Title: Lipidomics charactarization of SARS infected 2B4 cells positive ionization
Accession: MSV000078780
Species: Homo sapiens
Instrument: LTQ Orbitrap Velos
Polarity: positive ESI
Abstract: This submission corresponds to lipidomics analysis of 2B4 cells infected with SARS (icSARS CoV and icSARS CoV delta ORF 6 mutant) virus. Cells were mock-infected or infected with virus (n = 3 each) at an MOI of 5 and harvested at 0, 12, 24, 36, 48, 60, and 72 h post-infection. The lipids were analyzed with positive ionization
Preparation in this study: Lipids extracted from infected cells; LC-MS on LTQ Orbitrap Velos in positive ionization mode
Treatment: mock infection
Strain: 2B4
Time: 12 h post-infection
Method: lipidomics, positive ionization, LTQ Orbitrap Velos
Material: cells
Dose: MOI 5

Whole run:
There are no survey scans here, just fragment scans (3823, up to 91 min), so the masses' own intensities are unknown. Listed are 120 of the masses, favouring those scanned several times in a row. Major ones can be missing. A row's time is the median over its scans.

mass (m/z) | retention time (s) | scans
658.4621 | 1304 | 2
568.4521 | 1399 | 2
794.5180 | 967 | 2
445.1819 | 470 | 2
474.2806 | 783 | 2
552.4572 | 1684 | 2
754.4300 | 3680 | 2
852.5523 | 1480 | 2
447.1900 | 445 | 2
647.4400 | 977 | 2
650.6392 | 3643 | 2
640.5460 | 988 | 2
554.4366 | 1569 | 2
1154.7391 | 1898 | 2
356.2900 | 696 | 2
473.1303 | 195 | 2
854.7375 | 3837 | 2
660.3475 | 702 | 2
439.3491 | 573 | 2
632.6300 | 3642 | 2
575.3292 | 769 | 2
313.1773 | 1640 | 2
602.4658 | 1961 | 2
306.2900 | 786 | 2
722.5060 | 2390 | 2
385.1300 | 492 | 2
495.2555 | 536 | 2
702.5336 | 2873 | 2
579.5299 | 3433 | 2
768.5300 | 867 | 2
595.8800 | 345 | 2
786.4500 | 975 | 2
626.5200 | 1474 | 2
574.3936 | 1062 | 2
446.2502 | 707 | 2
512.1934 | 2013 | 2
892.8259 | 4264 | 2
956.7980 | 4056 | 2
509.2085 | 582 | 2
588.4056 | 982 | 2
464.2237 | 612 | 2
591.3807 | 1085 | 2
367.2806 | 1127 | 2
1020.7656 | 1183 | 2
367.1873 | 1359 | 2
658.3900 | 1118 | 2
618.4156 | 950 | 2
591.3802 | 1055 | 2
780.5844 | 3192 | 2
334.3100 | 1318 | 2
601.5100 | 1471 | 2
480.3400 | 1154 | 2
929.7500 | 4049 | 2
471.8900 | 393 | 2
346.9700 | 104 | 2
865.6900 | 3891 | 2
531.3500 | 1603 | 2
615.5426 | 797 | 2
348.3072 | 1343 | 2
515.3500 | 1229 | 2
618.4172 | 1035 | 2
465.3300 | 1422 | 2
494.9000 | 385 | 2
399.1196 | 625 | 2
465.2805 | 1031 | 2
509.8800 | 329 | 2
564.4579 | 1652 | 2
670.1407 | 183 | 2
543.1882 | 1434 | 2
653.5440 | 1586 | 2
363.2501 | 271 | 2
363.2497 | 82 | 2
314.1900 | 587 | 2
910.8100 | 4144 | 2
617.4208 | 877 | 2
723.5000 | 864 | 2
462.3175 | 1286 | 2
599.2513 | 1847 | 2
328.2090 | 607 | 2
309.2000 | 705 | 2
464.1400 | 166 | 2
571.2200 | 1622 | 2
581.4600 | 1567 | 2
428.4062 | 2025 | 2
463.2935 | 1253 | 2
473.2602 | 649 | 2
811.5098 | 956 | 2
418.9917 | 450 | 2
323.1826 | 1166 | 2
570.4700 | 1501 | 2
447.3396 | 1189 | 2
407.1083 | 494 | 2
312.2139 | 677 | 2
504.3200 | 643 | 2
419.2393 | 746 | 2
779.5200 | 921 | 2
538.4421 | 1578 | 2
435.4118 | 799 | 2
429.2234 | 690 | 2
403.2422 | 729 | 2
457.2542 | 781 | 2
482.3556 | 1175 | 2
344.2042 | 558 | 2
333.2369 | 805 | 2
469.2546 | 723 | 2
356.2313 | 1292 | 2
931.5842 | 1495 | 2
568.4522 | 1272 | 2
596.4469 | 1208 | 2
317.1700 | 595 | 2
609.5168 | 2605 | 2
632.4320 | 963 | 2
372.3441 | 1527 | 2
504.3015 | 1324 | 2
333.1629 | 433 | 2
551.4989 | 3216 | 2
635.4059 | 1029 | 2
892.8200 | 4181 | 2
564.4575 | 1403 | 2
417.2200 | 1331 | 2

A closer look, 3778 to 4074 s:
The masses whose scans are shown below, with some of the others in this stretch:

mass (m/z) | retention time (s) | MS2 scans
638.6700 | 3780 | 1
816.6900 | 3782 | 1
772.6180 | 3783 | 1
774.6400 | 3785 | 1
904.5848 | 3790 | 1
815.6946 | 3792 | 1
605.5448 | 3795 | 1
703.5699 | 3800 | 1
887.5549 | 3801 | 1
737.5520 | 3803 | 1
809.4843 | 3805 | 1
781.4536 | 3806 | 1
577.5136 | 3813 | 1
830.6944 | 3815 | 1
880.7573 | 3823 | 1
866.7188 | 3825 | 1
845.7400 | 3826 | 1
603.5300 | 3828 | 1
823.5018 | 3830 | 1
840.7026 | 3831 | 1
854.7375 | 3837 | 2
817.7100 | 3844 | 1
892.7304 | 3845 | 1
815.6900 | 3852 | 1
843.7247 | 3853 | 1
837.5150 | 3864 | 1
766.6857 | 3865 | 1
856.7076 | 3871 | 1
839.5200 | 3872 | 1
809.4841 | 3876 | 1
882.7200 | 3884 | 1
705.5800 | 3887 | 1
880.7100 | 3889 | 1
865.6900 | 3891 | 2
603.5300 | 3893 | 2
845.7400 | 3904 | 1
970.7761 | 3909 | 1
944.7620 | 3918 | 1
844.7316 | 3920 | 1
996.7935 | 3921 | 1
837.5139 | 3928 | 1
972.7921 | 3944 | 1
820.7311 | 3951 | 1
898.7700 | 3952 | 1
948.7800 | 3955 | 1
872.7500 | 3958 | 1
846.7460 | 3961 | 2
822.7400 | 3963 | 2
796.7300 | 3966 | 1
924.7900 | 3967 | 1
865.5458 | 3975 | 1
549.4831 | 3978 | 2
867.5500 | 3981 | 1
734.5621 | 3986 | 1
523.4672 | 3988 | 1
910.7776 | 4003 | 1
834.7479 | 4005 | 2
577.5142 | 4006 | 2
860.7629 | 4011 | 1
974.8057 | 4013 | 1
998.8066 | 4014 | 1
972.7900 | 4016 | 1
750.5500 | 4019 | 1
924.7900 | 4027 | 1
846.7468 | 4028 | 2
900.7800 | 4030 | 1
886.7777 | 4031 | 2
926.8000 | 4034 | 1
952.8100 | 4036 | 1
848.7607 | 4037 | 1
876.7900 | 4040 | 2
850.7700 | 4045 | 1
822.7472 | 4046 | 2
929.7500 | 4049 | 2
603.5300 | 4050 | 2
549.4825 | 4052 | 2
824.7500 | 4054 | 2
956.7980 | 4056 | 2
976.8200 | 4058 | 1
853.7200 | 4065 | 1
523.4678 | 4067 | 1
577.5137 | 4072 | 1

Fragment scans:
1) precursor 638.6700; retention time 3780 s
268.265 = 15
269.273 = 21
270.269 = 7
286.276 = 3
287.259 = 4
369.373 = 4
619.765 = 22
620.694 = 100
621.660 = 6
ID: Reads as inorganic or metal-containing ion. This scan alone may not settle the call.

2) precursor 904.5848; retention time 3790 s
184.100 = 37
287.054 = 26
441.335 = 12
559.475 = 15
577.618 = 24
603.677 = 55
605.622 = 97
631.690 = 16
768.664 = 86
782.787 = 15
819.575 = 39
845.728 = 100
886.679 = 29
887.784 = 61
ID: Tentative composition C47H87NO13P+. This scan alone may not settle the call.

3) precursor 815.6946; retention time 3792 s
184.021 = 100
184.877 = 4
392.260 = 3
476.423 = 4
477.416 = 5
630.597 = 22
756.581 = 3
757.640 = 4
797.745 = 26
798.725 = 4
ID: Tentative composition C47H96N2O6P+. Much of the strong signal is not assigned to this ion.

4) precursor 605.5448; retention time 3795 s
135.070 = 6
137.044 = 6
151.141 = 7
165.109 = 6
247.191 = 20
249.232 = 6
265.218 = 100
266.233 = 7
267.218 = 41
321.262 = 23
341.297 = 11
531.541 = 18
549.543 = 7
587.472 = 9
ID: The ion is C39H73O4+. This scan alone may not settle the call.

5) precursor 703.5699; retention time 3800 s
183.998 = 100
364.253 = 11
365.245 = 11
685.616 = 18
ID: Tentative formulas, best first: C39H80N2O6P+, score 0.40.

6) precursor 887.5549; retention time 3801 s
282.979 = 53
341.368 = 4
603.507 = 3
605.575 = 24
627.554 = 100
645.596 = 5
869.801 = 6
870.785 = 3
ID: Tentative composition C47H84O13P+. This scan alone may not settle the call.

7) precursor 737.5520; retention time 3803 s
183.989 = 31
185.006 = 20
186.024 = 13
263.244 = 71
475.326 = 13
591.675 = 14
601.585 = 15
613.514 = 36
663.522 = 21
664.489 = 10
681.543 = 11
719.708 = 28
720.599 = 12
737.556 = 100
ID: Tentative composition C42H78N2O6P+. This scan alone may not settle the call.

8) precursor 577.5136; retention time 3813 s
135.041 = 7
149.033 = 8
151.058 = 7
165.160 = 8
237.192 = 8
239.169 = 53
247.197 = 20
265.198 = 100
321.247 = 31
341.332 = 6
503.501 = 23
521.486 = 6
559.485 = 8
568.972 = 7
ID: Tentative composition C37H69O4+. This scan alone may not settle the call.

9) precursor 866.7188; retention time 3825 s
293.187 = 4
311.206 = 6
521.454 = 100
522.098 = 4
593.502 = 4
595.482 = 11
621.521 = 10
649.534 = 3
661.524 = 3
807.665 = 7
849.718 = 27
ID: Tentative composition C55H96NO6+.
Peak assignments: 621.521 C42H69O3+; 521.454 C33H61O4+

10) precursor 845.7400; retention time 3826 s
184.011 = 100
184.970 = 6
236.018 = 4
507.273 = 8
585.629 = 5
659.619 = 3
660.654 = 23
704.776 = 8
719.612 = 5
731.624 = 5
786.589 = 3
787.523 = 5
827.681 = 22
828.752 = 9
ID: Tentatively the lipid PE-Cer 47:0;O2 (C49H101N2O6P, [M+H]+).
Peak assignments: 731.624 C43H88O6P+ (C6H14N2 lost); 660.654 C48H84+•; 585.629 C42H81+

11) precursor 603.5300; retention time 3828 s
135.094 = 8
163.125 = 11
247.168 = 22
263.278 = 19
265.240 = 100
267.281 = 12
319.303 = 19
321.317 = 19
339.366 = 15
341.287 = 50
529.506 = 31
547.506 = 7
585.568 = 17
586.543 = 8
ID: Tentative composition C39H71O4+.

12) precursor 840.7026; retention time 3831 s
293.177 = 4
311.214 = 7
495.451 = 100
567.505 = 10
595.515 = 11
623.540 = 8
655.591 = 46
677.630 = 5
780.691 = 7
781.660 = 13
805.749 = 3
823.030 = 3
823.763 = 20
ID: Tentative composition C53H94NO6+.
Peak assignments: 495.451 C35H59O+

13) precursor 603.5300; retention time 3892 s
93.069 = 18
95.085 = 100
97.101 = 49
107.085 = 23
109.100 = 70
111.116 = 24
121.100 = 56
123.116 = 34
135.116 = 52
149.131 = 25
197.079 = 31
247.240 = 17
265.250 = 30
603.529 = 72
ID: The ion is C39H71O4+. Likely class: Glycerolipids.
Peak assignments: 603.529 C39H71O4+ (precursor); 265.250 C18H33O+; 247.240 C18H31+; 197.079 C10H13O4+; 149.131 C11H17+; 135.116 C10H15+; 123.116 C9H15+; 121.100 C9H13+; 111.116 C8H15+; 109.100 C8H13+; 107.085 C8H11+; 97.101 C7H13+; 95.085 C7H11+; 93.069 C7H9+

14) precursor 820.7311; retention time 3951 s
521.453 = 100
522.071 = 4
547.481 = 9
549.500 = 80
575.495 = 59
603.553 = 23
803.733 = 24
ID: The ion is C51H98NO6+. Likely class: Glycerolipids.
Peak assignments: 803.733 C51H97NO5+•; 603.553 C36H75O6+; 521.453 C33H61O4+

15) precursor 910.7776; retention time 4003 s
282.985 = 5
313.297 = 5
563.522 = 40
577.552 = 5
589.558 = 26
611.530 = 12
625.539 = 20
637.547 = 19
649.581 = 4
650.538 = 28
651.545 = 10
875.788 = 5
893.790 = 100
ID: Tentative composition C58H104NO6+.

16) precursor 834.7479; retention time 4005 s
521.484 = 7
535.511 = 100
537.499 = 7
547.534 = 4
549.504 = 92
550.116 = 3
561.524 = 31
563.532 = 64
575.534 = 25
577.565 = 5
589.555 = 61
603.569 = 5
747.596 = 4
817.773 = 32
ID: Tentative composition C52H100NO6+. This scan alone may not settle the call.

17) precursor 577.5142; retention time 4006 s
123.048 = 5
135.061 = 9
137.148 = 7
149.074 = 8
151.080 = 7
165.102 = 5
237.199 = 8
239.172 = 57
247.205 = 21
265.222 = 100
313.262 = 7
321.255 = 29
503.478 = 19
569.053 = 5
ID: The ion is C37H69O4+. This scan alone may not settle the call.

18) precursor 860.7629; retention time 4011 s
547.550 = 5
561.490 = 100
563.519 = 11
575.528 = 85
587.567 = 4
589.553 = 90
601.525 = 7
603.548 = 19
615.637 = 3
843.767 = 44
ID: The ion is C54H102NO6+. Likely class: Glycerolipids.
Peak assignments: 589.553 C39H73O3+

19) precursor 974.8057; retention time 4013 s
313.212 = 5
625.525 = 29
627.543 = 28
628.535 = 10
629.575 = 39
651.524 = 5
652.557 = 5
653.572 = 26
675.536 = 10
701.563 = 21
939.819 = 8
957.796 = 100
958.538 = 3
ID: Tentative composition C63H108NO6+. This scan alone may not settle the call.

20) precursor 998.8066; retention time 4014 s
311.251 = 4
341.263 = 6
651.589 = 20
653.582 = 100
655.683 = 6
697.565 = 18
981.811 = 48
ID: The ion is C65H108NO6+. Likely class: Glycerolipids. This scan alone may not settle the call.
Peak assignments: 981.811 C65H107NO5+•; 653.582 C44H77O3+; 651.589 C41H79O5+

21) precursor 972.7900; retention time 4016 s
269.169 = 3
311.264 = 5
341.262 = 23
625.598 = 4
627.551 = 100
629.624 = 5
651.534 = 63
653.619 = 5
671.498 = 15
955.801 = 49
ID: The ion is C61H107NNaO6+. This ion alone may not settle the call.
Peak assignments: 671.498 C43H68NaO4+; 653.619 C45H81O2+; 627.551 C38H75O6+

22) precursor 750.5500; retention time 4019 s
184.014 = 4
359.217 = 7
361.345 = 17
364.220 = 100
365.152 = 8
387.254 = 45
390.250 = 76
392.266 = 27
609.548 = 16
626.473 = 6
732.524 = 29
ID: Tentative formulas, best first: C40H82NO7P2+, score 0.37.

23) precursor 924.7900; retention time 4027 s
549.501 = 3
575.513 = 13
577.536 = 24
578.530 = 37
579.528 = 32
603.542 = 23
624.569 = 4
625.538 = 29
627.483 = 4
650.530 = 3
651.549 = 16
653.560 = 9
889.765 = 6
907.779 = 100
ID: Tentative composition C59H106NO6+. This scan alone may not settle the call.

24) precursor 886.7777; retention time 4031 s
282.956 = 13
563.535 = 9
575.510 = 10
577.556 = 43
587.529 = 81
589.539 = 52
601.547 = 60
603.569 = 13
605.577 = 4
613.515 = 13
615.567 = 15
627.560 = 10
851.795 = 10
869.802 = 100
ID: Tentative composition C56H104NO6+.

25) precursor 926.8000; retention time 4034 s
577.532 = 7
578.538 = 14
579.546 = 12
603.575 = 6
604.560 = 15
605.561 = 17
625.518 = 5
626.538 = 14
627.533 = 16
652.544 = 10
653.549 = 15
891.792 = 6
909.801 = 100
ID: Tentative composition C59H106NO6+. What was isolated is the M+2 isotope of that ion.

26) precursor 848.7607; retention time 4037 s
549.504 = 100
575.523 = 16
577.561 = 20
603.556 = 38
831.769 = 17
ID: The ion is C53H102NO6+. This scan alone may not settle the call.

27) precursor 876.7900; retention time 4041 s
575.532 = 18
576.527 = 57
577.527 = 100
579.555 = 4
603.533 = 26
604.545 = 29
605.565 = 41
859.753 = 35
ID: Tentative composition C55H106NO6+. This scan alone may not settle the call.

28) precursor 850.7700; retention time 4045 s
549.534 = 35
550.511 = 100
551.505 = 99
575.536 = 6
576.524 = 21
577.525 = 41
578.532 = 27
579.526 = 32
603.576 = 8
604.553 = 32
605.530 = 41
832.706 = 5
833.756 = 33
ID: The ion is C53H102NO6+. What was isolated is the M+2 isotope of that ion.

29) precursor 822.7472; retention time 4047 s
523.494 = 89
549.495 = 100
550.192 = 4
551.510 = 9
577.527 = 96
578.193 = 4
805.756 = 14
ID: Tentative composition C51H100NO6+.

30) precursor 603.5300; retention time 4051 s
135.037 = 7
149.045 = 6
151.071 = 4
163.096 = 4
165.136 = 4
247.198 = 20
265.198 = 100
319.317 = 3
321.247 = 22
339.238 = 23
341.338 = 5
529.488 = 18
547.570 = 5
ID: Tentative composition C39H71O4+. Much of the strong signal is not assigned to this ion.

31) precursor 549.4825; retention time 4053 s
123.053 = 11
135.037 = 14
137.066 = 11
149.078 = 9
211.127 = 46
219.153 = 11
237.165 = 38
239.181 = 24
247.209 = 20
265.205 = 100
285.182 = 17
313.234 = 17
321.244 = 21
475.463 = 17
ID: Tentative composition C35H65O4+. This scan alone may not settle the call.

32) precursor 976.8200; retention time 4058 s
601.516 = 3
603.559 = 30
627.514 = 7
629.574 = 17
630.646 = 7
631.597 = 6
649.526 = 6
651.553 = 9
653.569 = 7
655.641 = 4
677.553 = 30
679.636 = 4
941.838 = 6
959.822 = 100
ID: Tentative composition C63H108NO6+. What was isolated is the M+2 isotope of that ion.

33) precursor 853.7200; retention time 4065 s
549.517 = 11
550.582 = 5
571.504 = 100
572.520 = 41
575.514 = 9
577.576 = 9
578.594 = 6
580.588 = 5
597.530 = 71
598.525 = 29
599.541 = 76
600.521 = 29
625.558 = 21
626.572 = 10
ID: Tentative composition C53H98NaO6+. This scan alone may not settle the call.

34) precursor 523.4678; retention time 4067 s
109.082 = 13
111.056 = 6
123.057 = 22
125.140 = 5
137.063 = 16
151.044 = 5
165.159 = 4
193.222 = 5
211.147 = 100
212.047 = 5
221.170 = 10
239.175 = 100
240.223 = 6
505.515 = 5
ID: The ion is C33H63O4+. This scan alone may not settle the call.

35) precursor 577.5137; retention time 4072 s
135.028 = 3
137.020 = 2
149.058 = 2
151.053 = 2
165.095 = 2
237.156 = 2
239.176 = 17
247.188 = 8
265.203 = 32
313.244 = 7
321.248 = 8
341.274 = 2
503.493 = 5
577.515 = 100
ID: Tentative composition C37H69O4+. This scan alone may not settle the call.

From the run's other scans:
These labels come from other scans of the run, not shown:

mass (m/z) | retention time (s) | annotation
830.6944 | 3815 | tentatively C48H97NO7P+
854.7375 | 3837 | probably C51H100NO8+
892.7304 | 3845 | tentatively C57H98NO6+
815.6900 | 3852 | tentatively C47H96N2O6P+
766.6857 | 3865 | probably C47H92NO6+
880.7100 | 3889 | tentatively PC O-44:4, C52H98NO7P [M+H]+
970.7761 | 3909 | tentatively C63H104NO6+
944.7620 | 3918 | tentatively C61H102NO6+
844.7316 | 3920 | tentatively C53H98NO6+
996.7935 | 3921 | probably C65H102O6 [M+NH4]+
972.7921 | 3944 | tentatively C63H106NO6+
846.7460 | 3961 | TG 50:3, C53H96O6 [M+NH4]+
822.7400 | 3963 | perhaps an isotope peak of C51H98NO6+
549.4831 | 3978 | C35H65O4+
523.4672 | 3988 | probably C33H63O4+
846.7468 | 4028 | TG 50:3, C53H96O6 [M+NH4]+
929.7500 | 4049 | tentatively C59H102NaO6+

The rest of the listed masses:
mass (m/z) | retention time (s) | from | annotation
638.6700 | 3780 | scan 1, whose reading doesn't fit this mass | no label
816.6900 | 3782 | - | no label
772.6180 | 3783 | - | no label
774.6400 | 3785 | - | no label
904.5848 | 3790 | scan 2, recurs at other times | tentatively C47H87NO13P+ (perhaps background, or a peak's tail)
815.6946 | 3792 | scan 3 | tentatively C47H96N2O6P+ (the spectrum may be mixed)
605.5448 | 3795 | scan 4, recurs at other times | probably C39H73O4+ (perhaps background, or a peak's tail)
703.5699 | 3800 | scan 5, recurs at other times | no label (perhaps background, or a peak's tail)
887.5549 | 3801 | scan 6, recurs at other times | tentatively C47H84O13P+ (perhaps background, or a peak's tail)
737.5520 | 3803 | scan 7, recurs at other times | tentatively C42H78N2O6P+ (perhaps background, or a peak's tail)
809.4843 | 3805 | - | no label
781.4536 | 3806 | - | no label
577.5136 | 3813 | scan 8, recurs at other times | tentatively C37H69O4+ (perhaps background, or a peak's tail)
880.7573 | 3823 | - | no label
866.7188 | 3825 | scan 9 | tentatively C55H96NO6+
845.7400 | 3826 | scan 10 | tentatively PE-Cer 47:0;O2, C49H101N2O6P [M+H]+
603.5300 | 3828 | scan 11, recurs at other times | tentatively C39H71O4+ (perhaps background, or a peak's tail)
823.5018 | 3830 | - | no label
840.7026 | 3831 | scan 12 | tentatively C53H94NO6+
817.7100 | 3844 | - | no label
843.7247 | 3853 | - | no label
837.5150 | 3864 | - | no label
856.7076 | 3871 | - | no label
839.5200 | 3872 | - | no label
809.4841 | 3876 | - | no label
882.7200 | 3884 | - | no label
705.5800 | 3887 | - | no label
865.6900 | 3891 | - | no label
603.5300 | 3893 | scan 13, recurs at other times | C39H71O4+ (perhaps background, or a peak's tail)
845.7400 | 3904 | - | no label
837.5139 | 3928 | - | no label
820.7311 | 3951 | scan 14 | C51H98NO6+
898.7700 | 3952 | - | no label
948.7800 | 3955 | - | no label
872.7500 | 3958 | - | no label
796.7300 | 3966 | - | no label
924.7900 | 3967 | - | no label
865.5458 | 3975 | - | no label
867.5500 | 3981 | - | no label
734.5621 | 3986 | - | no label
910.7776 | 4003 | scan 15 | tentatively C58H104NO6+
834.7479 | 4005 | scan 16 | tentatively C52H100NO6+
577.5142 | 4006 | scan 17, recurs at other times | probably C37H69O4+ (perhaps background, or a peak's tail)
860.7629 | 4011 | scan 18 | C54H102NO6+
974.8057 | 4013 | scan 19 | tentatively C63H108NO6+
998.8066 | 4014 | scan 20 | probably C65H108NO6+
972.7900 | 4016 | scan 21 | probably C61H107NNaO6+
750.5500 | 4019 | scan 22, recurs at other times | no label (perhaps background, or a peak's tail)
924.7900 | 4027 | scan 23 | tentatively C59H106NO6+
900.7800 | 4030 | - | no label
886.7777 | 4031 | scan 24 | tentatively C56H104NO6+
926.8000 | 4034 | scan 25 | perhaps an isotope peak of C59H106NO6+
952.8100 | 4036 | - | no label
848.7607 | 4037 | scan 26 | probably C53H102NO6+
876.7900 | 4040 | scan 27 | tentatively C55H106NO6+
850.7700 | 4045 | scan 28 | perhaps an isotope peak of C53H102NO6+
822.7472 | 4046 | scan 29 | tentatively C51H100NO6+
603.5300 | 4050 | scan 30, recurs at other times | tentatively C39H71O4+ (the spectrum may be mixed) (perhaps background, or a peak's tail)
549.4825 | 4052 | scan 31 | tentatively C35H65O4+
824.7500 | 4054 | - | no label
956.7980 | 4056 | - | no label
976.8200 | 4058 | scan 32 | perhaps an isotope peak of C63H108NO6+
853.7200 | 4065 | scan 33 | tentatively C53H98NaO6+
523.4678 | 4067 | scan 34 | probably C33H63O4+
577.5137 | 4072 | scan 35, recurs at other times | tentatively C37H69O4+ (perhaps background, or a peak's tail)